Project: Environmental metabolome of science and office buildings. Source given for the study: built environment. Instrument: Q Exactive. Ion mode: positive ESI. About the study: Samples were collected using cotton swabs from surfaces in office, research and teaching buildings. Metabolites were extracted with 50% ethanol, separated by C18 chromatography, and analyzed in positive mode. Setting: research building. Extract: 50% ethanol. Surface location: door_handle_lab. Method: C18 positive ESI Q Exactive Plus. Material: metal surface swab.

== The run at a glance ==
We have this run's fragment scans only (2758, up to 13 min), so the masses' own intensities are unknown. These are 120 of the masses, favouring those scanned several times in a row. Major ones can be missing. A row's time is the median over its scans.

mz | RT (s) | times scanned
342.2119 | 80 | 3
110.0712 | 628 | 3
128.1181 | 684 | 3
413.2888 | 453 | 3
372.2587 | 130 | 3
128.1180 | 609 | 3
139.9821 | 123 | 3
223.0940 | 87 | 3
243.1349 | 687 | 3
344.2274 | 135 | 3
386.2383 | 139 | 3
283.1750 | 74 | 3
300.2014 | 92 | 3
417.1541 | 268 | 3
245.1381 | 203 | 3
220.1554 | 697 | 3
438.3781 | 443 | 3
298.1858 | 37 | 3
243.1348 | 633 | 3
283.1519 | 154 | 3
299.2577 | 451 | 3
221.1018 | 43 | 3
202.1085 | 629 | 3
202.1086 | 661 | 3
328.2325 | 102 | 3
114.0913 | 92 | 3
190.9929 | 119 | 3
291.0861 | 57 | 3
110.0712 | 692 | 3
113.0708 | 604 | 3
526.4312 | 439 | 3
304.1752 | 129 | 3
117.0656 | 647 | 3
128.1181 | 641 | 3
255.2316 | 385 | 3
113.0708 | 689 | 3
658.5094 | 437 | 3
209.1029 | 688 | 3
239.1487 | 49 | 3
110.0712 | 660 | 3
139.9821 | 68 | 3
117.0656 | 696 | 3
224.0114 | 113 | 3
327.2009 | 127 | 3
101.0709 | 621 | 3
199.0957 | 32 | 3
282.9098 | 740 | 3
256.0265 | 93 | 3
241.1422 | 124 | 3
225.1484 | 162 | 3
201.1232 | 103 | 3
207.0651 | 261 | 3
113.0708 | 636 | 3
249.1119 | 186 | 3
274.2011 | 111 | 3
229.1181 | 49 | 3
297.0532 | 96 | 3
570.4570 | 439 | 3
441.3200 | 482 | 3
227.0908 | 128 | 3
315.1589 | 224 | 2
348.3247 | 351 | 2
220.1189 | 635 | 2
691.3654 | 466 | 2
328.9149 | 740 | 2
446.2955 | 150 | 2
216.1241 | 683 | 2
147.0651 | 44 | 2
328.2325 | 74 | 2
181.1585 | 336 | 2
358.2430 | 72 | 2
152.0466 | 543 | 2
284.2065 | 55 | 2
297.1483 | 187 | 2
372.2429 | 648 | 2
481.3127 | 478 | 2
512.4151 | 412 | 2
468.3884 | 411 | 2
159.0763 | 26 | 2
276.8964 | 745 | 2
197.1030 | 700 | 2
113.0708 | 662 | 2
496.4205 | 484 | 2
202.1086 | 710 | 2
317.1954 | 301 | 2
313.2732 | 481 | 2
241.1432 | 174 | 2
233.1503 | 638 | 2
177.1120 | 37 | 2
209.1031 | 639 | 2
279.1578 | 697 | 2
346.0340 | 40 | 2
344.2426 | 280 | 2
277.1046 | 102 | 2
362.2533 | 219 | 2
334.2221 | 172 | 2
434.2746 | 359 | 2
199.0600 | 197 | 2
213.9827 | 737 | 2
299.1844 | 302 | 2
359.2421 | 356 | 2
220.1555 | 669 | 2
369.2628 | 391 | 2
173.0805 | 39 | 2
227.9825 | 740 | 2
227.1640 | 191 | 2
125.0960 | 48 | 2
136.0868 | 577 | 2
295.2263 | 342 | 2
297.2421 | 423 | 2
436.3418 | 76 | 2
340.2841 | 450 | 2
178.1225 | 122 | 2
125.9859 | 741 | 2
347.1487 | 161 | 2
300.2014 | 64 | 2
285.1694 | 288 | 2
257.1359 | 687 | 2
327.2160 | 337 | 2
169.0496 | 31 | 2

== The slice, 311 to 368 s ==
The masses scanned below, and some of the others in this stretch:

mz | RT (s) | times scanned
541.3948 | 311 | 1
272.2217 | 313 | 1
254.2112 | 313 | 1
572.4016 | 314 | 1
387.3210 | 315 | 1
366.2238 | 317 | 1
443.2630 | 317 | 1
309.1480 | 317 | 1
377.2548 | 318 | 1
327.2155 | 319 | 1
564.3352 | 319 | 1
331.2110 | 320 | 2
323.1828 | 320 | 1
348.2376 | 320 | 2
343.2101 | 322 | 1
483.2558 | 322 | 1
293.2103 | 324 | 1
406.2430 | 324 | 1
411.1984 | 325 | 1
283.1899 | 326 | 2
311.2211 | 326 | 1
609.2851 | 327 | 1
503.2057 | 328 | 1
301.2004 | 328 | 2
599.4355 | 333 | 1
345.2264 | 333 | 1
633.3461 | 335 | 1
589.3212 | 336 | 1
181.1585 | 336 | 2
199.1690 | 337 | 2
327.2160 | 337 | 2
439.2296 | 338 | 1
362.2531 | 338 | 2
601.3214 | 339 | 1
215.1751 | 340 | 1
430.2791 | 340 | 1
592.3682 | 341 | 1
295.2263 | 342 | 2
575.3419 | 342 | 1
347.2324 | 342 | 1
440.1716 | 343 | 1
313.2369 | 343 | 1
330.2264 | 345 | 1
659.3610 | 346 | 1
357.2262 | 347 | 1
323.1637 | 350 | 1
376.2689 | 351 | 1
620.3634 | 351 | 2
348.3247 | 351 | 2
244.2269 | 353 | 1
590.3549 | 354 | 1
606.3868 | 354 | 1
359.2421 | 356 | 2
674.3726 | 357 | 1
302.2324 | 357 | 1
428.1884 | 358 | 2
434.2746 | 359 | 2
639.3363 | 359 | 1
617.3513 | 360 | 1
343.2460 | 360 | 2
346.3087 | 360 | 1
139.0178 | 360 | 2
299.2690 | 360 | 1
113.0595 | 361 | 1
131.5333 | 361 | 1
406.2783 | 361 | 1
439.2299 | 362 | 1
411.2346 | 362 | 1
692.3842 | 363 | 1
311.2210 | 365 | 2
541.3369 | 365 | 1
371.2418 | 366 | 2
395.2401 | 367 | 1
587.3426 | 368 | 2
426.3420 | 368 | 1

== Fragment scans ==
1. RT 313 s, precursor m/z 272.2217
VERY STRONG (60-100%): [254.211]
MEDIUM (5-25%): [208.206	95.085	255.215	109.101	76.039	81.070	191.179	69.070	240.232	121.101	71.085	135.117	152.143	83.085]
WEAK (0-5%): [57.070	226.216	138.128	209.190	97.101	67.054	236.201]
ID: Likely formula C15H29NO3 ([M+H]+, ion C15H30NO3+).
Peak formulas, by exact mass:
  254.211 C15H28NO2+ loss of H2O
  226.216 C14H28NO+ loss of CH2O2
  209.190 C14H25O+ loss of CH5NO2
  208.206 C14H26N+ loss of CH2O2 + H2O
  191.179 C14H23+
  152.143 C10H18N+
  138.128 C9H16N+
  135.117 C10H15+
  121.101 C9H13+
  109.101 C8H13+
  97.101 C7H13+
  95.085 C7H11+
  83.085 C6H11+
  81.070 C6H9+
  76.039 C2H6NO2+
  71.085 C5H11+
  69.070 C5H9+
  67.054 C5H7+
  57.070 C4H9+
Candidates for C15H29NO3 [M+H]+, with the chance of each:
  0.16 15-amino-15-oxopentadecanoic acid, NC(=O)CCCCCCCCCCCCCC(=O)O (in silico)
  0.84 not listed

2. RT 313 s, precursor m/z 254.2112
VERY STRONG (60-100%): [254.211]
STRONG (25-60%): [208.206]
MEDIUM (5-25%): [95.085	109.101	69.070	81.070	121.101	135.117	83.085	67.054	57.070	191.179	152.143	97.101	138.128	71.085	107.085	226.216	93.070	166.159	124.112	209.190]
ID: Elutes with scan 1, and together they fit one molecule, C15H29NO3, as [M+H]+ there and [M+H-H2O]+ here. The ion is then C15H28NO2+.
Peak formulas, by exact mass:
  254.211 C15H28NO2+ precursor
  226.216 C14H28NO+ loss of CO
  209.190 C14H25O+ loss of CH3NO
  208.206 C14H26N+ loss of CH2O2
  191.179 C14H23+ loss of CH5NO2
  166.159 C11H20N+ loss of C4H8O2
  152.143 C10H18N+
  138.128 C9H16N+
  135.117 C10H15+
  124.112 C8H14N+
  121.101 C9H13+
  109.101 C8H13+
  107.085 C8H11+
  97.101 C7H13+
  95.085 C7H11+
  93.070 C7H9+
  83.085 C6H11+
  81.070 C6H9+
  71.085 C5H11+
  69.070 C5H9+
  67.054 C5H7+
  57.070 C4H9+

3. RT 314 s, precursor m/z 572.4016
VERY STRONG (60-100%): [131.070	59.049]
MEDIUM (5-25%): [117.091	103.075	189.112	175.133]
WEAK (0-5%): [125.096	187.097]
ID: Likely formula C27H54O11 ([M+NH4]+, ion C27H58NO11+).
Peak formulas, by exact mass:
  189.112 C9H17O4+
  175.133 C9H19O3+
  131.070 C6H11O3+
  125.096 C8H13O+
  117.091 C6H13O2+
  103.075 C5H11O2+
  59.049 C3H7O+
Candidates for C27H54O11 [M+NH4]+, with the chance of each:
  0.10 CC(O)COC(C)COC(C)COC(C)COC(C)COC(C)COC(C)COC(C)COC(C)C(=O)O (in silico)
  0.08 CC(O)COC(C)COC(C)COC(C)C(=O)OC(C)COC(C)COC(C)COC(C)COC(C)CO
  0.07 CC(O)COC(C)COC(C)COC(C)COC(C)COC(C)COC(C)COC(C)COCCC(=O)O
  0.75 not listed

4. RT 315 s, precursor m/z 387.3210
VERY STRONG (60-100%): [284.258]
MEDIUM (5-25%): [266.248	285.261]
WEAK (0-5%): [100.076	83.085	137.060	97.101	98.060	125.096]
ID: Likely formula C21H42N2O4 ([M+H]+, ion C21H43N2O4+). Likely class: Carboxylic acids and derivatives.
Peak formulas, by exact mass:
  284.258 C17H34NO2+
  266.248 C17H32NO+
  100.076 C5H10NO+
Candidates for C21H42N2O4 [M+H]+, with the chance of each:
  0.07 CCCCCCCCCCCC(O)CC(=O)NCCC[N+](C)(C)CC(=O)[O-] (in silico)
  0.03 C[N+](C)(CCCNC(=O)CCCCCCCCCCCCCO)CC(=O)[O-] (in silico)
  0.90 not listed

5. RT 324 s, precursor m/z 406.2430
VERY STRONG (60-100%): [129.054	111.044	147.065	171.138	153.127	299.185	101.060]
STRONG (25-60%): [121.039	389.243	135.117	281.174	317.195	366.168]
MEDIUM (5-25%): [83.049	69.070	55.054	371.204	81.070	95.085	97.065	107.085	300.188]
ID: Likely formula C19H32O8 ([M+NH4]+, ion C19H36NO8+).
Peak formulas, by exact mass:
  317.195 C16H29O6+ loss of C3H7NO2
  299.185 C16H27O5+
  281.174 C16H25O4+
  171.138 C10H19O2+
  153.127 C10H17O+
  147.065 C6H11O4+
  135.117 C10H15+
  129.054 C6H9O3+
  111.044 C6H7O2+
  107.085 C8H11+
  101.060 C5H9O2+
  97.065 C6H9O+
  95.085 C7H11+
  83.049 C5H7O+
  81.070 C6H9+
  69.070 C5H9+
  55.054 C4H7+

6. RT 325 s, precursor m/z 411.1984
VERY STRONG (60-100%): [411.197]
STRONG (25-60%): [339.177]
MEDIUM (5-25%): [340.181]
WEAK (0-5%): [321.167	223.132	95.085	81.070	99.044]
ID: Appears at about the same time as scan 5, and the two masses fit one molecule, C19H32O8, as [M+NH4]+ there and [M+Na]+ here. That would make the ion C19H32NaO8+.
Peak formulas, by exact mass:
  411.197 C19H32NaO8+ precursor
  339.177 C16H28NaO6+ loss of C3H4O2
  321.167 C16H26NaO5+ loss of C3H6O3

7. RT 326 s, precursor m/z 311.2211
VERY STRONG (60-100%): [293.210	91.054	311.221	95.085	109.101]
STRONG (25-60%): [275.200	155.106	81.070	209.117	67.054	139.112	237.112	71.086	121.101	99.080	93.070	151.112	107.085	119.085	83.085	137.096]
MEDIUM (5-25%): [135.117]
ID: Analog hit: FA 18:3;O | [M+H]+ | delta +15.9949 | +O. Likely C18H30O4, observed as [M+H]+. The formula is firmer than the structure.
Peak formulas, by exact mass:
  311.221 C18H31O4+ precursor
  293.210 C18H29O3+ loss of H2O
  151.112 C10H15O+
  139.112 C9H15O+
  137.096 C9H13O+
  135.117 C10H15+
  121.101 C9H13+
  119.085 C9H11+
  109.101 C8H13+
  107.085 C8H11+
  99.080 C6H11O+
  95.085 C7H11+
  93.070 C7H9+
  91.054 C7H7+
  83.085 C6H11+
  81.070 C6H9+
  71.086 C5H11+
  67.054 C5H7+

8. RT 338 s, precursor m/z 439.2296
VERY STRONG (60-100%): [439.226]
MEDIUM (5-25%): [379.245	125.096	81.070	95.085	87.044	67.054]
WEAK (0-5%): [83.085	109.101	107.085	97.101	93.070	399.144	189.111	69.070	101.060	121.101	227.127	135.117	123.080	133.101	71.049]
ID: Fragments with one fitting formula: 135.117 C10H15+, 133.101 C10H13+, 125.096 C8H13O+, 123.080 C8H11O+, 121.101 C9H13+, 109.101 C8H13+, 107.085 C8H11+, 101.060 C5H9O2+, 97.101 C7H13+, 95.085 C7H11+, 93.070 C7H9+, 87.044 C4H7O2+, 83.085 C6H11+, 81.070 C6H9+, 71.049 C4H7O+, 69.070 C5H9+, 67.054 C5H7+. Ranked ion formulas (unconfirmed): C21H36NaO8+, score 0.19. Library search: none.

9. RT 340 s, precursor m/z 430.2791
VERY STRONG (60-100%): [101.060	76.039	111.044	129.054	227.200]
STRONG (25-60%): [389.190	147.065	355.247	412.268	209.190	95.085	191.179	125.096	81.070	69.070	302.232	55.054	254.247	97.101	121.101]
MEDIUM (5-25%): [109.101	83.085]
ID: Likely formula C22H39NO7 ([M+H]+, ion C22H40NO7+). Likely class: Carboxylic acids and derivatives.
Peak formulas, by exact mass:
  412.268 C22H38NO6+ loss of H2O
  355.247 C20H35O5+ loss of C2H5NO2
  302.232 C16H32NO4+
  254.247 C16H32NO+
  227.200 C14H27O2+
  209.190 C14H25O+
  191.179 C14H23+
  147.065 C6H11O4+
  129.054 C6H9O3+
  125.096 C8H13O+
  121.101 C9H13+
  111.044 C6H7O2+
  109.101 C8H13+
  101.060 C5H9O2+
  97.101 C7H13+
  95.085 C7H11+
  83.085 C6H11+
  81.070 C6H9+
  76.039 C2H6NO2+
  69.070 C5H9+
  55.054 C4H7+

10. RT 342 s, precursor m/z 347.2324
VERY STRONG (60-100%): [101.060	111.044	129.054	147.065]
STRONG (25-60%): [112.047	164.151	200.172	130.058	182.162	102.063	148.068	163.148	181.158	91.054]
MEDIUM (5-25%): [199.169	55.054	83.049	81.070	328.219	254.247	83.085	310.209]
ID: Ion formula probably C20H31N2O3+.
Peak formulas, by exact mass:
  199.169 C12H23O2+
  181.158 C12H21O+
  163.148 C12H19+
  129.054 C6H9O3+
  111.044 C6H7O2+
  101.060 C5H9O2+
  91.054 C7H7+
  83.085 C6H11+
  83.049 C5H7O+
  81.070 C6H9+
  55.054 C4H7+

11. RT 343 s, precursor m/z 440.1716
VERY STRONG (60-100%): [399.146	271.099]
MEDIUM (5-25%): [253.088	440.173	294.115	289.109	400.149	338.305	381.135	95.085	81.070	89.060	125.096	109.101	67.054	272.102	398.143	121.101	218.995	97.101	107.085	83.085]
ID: Losses from the precursor: C6H10O4 to 294.115. Fragments with one fitting formula: 125.096 C8H13O+, 121.101 C9H13+, 109.101 C8H13+, 107.085 C8H11+, 97.101 C7H13+, 95.085 C7H11+, 89.060 C4H9O2+, 83.085 C6H11+, 81.070 C6H9+, 67.054 C5H7+. Formula: undetermined. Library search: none.

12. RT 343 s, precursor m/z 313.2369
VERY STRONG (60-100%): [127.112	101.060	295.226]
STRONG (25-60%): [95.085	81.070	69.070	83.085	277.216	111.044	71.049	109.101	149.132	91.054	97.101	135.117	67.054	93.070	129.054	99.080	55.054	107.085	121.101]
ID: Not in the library, but it fragments like FA 16:1 offset by +58.0055 = +C2H2O2. Formula C18H32O4, [M+H]+. Treat the relationship as a lead only.
Peak formulas, by exact mass:
  295.226 C18H31O3+ loss of H2O
  277.216 C18H29O2+ loss of 2 H2O
  149.132 C11H17+
  135.117 C10H15+
  129.054 C6H9O3+
  127.112 C8H15O+
  121.101 C9H13+
  109.101 C8H13+
  107.085 C8H11+
  99.080 C6H11O+
  97.101 C7H13+
  95.085 C7H11+
  93.070 C7H9+
  91.054 C7H7+
  83.085 C6H11+
  81.070 C6H9+
  71.049 C4H7O+
  69.070 C5H9+
  67.054 C5H7+
  55.054 C4H7+

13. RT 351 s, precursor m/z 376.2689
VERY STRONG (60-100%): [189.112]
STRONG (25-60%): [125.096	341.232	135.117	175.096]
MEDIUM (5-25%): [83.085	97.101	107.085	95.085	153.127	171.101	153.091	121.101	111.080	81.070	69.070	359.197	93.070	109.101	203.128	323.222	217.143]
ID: Likely formula C19H34O6 ([M+NH4]+, ion C19H38NO6+).
Peak formulas, by exact mass:
  341.232 C19H33O5+ loss of H2O + NH3
  323.222 C19H31O4+ loss of 2 H2O + NH3
  217.143 C11H21O4+
  203.128 C10H19O4+
  189.112 C9H17O4+
  175.096 C8H15O4+
  171.101 C9H15O3+
  153.127 C10H17O+
  153.091 C9H13O2+
  135.117 C10H15+
  125.096 C8H13O+
  121.101 C9H13+
  111.080 C7H11O+
  109.101 C8H13+
  107.085 C8H11+
  97.101 C7H13+
  95.085 C7H11+
  93.070 C7H9+
  83.085 C6H11+
  81.070 C6H9+
  69.070 C5H9+

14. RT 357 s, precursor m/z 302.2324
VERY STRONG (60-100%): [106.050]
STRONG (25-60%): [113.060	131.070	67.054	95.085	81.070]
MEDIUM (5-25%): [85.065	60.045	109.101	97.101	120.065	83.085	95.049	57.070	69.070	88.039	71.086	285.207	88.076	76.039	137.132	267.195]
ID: Composition C16H32NO4+; not identified further.
Peak formulas, by exact mass:
  285.207 C16H29O4+ loss of NH3
  267.195 C16H27O3+ loss of H2O + NH3
  137.132 C10H17+
  131.070 C6H11O3+
  113.060 C6H9O2+
  109.101 C8H13+
  97.101 C7H13+
  95.085 C7H11+
  95.049 C6H7O+
  85.065 C5H9O+
  83.085 C6H11+
  81.070 C6H9+
  71.086 C5H11+
  69.070 C5H9+
  67.054 C5H7+
  57.070 C4H9+

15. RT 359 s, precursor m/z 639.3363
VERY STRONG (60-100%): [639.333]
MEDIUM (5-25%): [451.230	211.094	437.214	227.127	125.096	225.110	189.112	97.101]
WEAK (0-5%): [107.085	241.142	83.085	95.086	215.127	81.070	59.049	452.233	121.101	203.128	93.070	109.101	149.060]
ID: Ion formula probably C31H52NaO12+.
Peak formulas, by exact mass:
  639.333 C31H52NaO12+ precursor
  451.230 C22H36NaO8+
  437.214 C21H34NaO8+
  241.142 C13H21O4+
  227.127 C12H19O4+
  225.110 C10H18NaO4+
  215.127 C11H19O4+
  211.094 C9H16NaO4+
  203.128 C10H19O4+
  189.112 C9H17O4+
  149.060 C9H9O2+
  125.096 C8H13O+
  121.101 C9H13+
  109.101 C8H13+
  107.085 C8H11+
  97.101 C7H13+
  95.086 C7H11+
  93.070 C7H9+
  83.085 C6H11+
  81.070 C6H9+
  59.049 C3H7O+

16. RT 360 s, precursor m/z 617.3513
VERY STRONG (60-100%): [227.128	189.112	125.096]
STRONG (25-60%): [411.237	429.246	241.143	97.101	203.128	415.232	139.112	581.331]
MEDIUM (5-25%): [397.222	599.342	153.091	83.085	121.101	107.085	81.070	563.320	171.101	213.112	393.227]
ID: Ion formula probably C31H53O12+.
Peak formulas, by exact mass:
  599.342 C31H51O11+ loss of H2O
  581.331 C31H49O10+ loss of 2 H2O
  563.320 C31H47O9+ loss of 3 H2O
  415.232 C21H35O8+
  411.237 C22H35O7+
  397.222 C21H33O7+
  393.227 C22H33O6+
  241.143 C13H21O4+
  227.128 C12H19O4+
  213.112 C11H17O4+
  203.128 C10H19O4+
  189.112 C9H17O4+
  171.101 C9H15O3+
  153.091 C9H13O2+
  139.112 C9H15O+
  125.096 C8H13O+
  121.101 C9H13+
  107.085 C8H11+
  97.101 C7H13+
  83.085 C6H11+
  81.070 C6H9+

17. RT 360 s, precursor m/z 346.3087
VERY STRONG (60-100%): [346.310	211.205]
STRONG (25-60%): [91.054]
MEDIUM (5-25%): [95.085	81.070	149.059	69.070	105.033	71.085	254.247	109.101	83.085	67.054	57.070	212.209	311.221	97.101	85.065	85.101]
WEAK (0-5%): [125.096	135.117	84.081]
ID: Likely formula C23H40NO ([M]+, ion C23H40NO+).
Peak formulas, by exact mass:
  346.310 C23H40NO+ precursor
  254.247 C16H32NO+ loss of C7H8
  211.205 C14H27O+
  135.117 C10H15+
  125.096 C8H13O+
  109.101 C8H13+
  105.033 C7H5O+
  97.101 C7H13+
  95.085 C7H11+
  91.054 C7H7+
  85.101 C6H13+
  85.065 C5H9O+
  84.081 C5H10N+
  83.085 C6H11+
  81.070 C6H9+
  71.085 C5H11+
  69.070 C5H9+
  67.054 C5H7+
  57.070 C4H9+
Candidates for C23H40NO [M]+, with the chance of each:
  0.19 CCCCCCCCCC(=O)CCCC[N+](C)(C)Cc1ccccc1 (in silico)
  0.81 not listed

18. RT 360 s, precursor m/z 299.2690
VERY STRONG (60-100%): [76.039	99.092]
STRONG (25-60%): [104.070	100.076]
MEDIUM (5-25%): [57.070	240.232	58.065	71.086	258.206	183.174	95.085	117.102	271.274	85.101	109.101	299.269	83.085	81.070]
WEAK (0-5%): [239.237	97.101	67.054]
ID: Likely formula C17H34N2O2 ([M+H]+, ion C17H35N2O2+).
Peak formulas, by exact mass:
  299.269 C17H35N2O2+ precursor
  271.274 C16H35N2O+ loss of CO
  240.232 C15H30NO+ loss of C2H5NO
  183.174 C12H23O+
  117.102 C5H13N2O+
  109.101 C8H13+
  104.070 C4H10NO2+
  100.076 C5H10NO+
  99.092 C5H11N2+
  95.085 C7H11+
  85.101 C6H13+
  83.085 C6H11+
  81.070 C6H9+
  76.039 C2H6NO2+
  71.086 C5H11+
  58.065 C3H8N+
  57.070 C4H9+
Candidates for C17H34N2O2 [M+H]+, with the chance of each:
  0.12 CCCCCCCCCCCC(=O)NCCCNC(C)=O (in silico)
  0.07 N-(5-amino-5-oxopentyl)dodecanamide, CCCCCCCCCCCC(=O)NCCCCC(N)=O
  0.81 not listed

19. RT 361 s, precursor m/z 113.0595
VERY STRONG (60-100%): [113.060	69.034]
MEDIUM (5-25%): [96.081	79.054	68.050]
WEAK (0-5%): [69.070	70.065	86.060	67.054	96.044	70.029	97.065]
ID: Tentatively (Hydroxyethyl)methacrylate, C=C(C)C(=O)OCCO (C6H10O3, [M+H-H2O]+).
Peak formulas, by exact mass:
  113.060 C6H9O2+ precursor
  69.070 C5H9+ loss of CO2
  69.034 C4H5O+ loss of C2H4O
  67.054 C5H7+ loss of CH2O2
Candidates for C6H10O3 [M+H-H2O]+, with the chance of each:
  0.67 (Hydroxyethyl)methacrylate, C=C(C)C(=O)OCCO
  0.33 not listed

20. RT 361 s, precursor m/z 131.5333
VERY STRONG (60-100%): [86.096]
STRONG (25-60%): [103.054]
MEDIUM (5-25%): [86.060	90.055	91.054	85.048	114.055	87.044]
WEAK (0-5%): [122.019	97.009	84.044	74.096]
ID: Formula: undetermined. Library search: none.

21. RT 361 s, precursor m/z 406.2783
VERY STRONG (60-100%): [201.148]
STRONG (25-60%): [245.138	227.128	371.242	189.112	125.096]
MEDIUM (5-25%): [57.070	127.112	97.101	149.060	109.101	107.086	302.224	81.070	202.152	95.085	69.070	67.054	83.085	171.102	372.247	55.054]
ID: Ion formula probably C20H40NO7+.
Peak formulas, by exact mass:
  371.242 C20H35O6+ loss of H2O + NH3
  245.138 C12H21O5+
  201.148 C11H21O3+
  189.112 C9H17O4+
  171.102 C9H15O3+
  149.060 C9H9O2+
  127.112 C8H15O+
  125.096 C8H13O+
  109.101 C8H13+
  107.086 C8H11+
  97.101 C7H13+
  95.085 C7H11+
  83.085 C6H11+
  81.070 C6H9+
  69.070 C5H9+
  67.054 C5H7+
  57.070 C4H9+
  55.054 C4H7+

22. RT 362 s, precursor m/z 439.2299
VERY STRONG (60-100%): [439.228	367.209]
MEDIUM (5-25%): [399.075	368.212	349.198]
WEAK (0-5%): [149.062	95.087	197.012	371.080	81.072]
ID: Likely formula C21H36O8 ([M+Na]+, ion C21H36NaO8+). Another ion of the same compound would help confirm this.
Peak formulas, by exact mass:
  439.228 C21H36NaO8+ precursor
  367.209 C18H32NaO6+ loss of C3H4O2
  349.198 C18H30NaO5+ loss of C3H6O3

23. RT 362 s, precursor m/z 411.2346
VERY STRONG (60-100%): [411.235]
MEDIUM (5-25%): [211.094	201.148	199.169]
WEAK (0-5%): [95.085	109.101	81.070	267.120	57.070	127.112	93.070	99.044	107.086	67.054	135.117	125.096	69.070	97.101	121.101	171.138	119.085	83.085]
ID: Ion formula probably C20H36NaO7+.
Peak formulas, by exact mass:
  411.235 C20H36NaO7+ precursor
  267.120 C12H20NaO5+
  211.094 C9H16NaO4+
  201.148 C11H21O3+
  199.169 C12H23O2+
  171.138 C10H19O2+
  135.117 C10H15+
  127.112 C8H15O+
  125.096 C8H13O+
  121.101 C9H13+
  119.085 C9H11+
  109.101 C8H13+
  107.086 C8H11+
  99.044 C5H7O2+
  97.101 C7H13+
  95.085 C7H11+
  93.070 C7H9+
  83.085 C6H11+
  81.070 C6H9+
  69.070 C5H9+
  67.054 C5H7+
  57.070 C4H9+

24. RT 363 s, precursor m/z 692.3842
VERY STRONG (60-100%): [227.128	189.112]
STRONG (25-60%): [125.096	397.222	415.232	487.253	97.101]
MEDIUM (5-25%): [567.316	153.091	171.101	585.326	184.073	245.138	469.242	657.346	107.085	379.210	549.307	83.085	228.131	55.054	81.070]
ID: Likely formula C33H54O14 ([M+NH4]+, ion C33H58NO14+).
Peak formulas, by exact mass:
  657.346 C33H53O13+ loss of H2O + NH3
  585.326 C30H49O11+
  567.316 C30H47O10+
  549.307 C30H45O9+
  487.253 C24H39O10+
  469.242 C24H37O9+
  415.232 C21H35O8+
  397.222 C21H33O7+
  379.210 C21H31O6+
  245.138 C12H21O5+
  227.128 C12H19O4+
  189.112 C9H17O4+
  171.101 C9H15O3+
  153.091 C9H13O2+
  125.096 C8H13O+
  107.085 C8H11+
  97.101 C7H13+
  83.085 C6H11+
  81.070 C6H9+
  55.054 C4H7+

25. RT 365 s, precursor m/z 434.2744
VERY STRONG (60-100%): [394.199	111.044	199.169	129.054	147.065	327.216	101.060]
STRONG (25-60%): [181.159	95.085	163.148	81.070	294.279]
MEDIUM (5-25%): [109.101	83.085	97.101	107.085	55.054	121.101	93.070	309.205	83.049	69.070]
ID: Comes out with scan 22, and together they fit one molecule, C21H36O8, as [M+Na]+ there and [M+NH4]+ here. That would make the ion C21H40NO8+.
Peak formulas, by exact mass:
  327.216 C18H31O5+
  294.279 C19H36NO+
  199.169 C12H23O2+
  181.159 C12H21O+
  163.148 C12H19+
  147.065 C6H11O4+
  129.054 C6H9O3+
  121.101 C9H13+
  111.044 C6H7O2+
  109.101 C8H13+
  107.085 C8H11+
  101.060 C5H9O2+
  97.101 C7H13+
  95.085 C7H11+
  93.070 C7H9+
  83.085 C6H11+
  83.049 C5H7O+
  81.070 C6H9+
  69.070 C5H9+
  55.054 C4H7+

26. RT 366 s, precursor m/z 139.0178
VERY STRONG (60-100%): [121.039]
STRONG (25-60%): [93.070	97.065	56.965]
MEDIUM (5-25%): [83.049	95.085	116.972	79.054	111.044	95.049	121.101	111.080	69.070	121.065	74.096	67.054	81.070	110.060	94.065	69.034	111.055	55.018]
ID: Formula: undetermined. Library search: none.

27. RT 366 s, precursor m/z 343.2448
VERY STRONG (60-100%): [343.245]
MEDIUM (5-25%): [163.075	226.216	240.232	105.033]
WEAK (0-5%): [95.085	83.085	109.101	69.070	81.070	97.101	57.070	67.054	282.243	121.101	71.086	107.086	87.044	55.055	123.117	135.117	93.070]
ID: Likely formula C17H36O5 ([M+Na]+, ion C17H36NaO5+). Likely class: Organooxygen compounds. Another ion of the same compound would help confirm this.
Peak formulas, by exact mass:
  343.245 C17H36NaO5+ precursor
  135.117 C10H15+
  123.117 C9H15+
  121.101 C9H13+
  109.101 C8H13+
  107.086 C8H11+
  97.101 C7H13+
  95.085 C7H11+
  93.070 C7H9+
  87.044 C4H7O2+
  83.085 C6H11+
  81.070 C6H9+
  71.086 C5H11+
  69.070 C5H9+
  67.054 C5H7+
  57.070 C4H9+
  55.055 C4H7+

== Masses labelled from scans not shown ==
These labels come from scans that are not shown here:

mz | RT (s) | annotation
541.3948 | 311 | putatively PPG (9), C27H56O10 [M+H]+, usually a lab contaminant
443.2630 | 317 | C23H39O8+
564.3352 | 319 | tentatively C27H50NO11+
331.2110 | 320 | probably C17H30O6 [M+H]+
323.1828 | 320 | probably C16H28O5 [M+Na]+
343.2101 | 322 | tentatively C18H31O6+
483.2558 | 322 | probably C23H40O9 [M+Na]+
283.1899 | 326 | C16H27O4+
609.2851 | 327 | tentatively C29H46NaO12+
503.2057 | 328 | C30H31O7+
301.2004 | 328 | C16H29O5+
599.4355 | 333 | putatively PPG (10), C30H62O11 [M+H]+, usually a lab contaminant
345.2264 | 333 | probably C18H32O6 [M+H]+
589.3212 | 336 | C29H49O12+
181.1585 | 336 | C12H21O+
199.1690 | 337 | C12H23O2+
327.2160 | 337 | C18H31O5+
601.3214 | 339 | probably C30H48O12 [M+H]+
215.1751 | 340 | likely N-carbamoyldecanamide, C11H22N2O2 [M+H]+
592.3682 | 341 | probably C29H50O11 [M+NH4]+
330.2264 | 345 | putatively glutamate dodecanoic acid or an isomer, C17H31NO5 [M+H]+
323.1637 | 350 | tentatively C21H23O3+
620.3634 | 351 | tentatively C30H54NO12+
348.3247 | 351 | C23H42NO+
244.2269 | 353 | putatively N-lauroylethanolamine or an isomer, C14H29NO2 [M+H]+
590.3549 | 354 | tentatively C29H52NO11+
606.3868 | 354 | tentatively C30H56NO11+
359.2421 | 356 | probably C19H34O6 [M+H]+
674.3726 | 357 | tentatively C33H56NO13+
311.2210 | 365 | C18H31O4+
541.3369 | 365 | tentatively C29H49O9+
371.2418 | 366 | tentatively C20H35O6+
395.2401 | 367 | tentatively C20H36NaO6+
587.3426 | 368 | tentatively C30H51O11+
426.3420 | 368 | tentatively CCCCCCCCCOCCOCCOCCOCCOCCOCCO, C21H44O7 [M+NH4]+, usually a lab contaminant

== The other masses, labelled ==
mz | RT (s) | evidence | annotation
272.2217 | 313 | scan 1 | probably C15H29NO3 [M+H]+
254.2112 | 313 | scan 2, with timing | probably [M+H-H2O]+ of the molecule that gives 272.2217 (C15H29NO3)
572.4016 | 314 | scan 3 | probably C27H54O11 [M+NH4]+
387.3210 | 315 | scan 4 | probably C21H42N2O4 [M+H]+
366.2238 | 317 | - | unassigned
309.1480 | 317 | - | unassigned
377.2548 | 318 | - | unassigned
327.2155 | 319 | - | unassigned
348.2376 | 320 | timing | probably [M+NH4]+ of the molecule that gives 331.2110 (C17H30O6)
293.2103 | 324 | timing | probably [M+H-H2O]+ of the molecule that gives 311.2211 (C18H30O4)
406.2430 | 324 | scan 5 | probably C19H32O8 [M+NH4]+
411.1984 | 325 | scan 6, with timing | probably [M+Na]+ of the molecule that gives 406.2430 (C19H32O8)
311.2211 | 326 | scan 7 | probably C18H30O4 [M+H]+
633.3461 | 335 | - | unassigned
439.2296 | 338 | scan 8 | unassigned
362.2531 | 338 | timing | probably [M+NH4]+ of the molecule that gives 345.2264 (C18H32O6)
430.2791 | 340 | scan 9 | probably C22H39NO7 [M+H]+
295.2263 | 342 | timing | probably [M+H-H2O]+ of the molecule that gives 313.2369 (C18H32O4)
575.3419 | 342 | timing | probably [M+H]+ of the molecule that gives 592.3682 (C29H50O11)
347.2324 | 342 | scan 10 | tentatively C20H31N2O3+
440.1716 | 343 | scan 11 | unassigned
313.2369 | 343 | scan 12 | probably C18H32O4 [M+H]+
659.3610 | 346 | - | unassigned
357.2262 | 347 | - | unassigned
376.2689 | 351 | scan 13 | probably C19H34O6 [M+NH4]+
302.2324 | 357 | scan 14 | C16H32NO4+
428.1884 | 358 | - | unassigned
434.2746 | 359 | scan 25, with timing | probably [M+NH4]+ of the molecule that gives 439.2299 (C21H36O8)
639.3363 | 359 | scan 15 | tentatively C31H52NaO12+
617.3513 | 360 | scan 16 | tentatively C31H53O12+
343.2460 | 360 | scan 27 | probably C17H36O5 [M+Na]+
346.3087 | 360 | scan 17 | probably C23H40NO [M]+
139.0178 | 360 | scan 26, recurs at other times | unassigned (perhaps background, or a peak's tail)
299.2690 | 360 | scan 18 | probably C17H34N2O2 [M+H]+
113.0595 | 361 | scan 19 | tentatively (Hydroxyethyl)methacrylate, C6H10O3 [M+H-H2O]+, usually a lab contaminant
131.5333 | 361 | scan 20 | unassigned
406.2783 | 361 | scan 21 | tentatively C20H40NO7+
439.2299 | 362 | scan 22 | probably C21H36O8 [M+Na]+
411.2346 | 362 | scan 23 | tentatively C20H36NaO7+
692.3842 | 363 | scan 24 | probably C33H54O14 [M+NH4]+

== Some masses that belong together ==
- At 313 s, 2 masses probably come from one molecule, C15H29NO3: 272.2217 [M+H]+ and 254.2112 [M+H-H2O]+.
- At 320 s, 2 masses probably come from one molecule, C17H30O6: 331.2110 [M+H]+ and 348.2376 [M+NH4]+.
- At 324 s, 2 masses probably come from one molecule, C19H32O8: 406.2430 [M+NH4]+ and 411.1984 [M+Na]+.
- At 326 s, 2 masses probably come from one molecule, C18H30O4: 311.2211 [M+H]+ and 293.2103 [M+H-H2O]+.
- At 333 s, 2 masses probably come from one molecule, C18H32O6: 345.2264 [M+H]+ and 362.2531 [M+NH4]+.
- At 341 s, 2 masses probably come from one molecule, C29H50O11: 592.3682 [M+NH4]+ and 575.3419 [M+H]+.
- At 343 s, 2 masses probably come from one molecule, C18H32O4: 313.2369 [M+H]+ and 295.2263 [M+H-H2O]+.
- At 362 s, 2 masses probably come from one molecule, C21H36O8: 439.2299 [M+Na]+ and 434.2746 [M+NH4]+.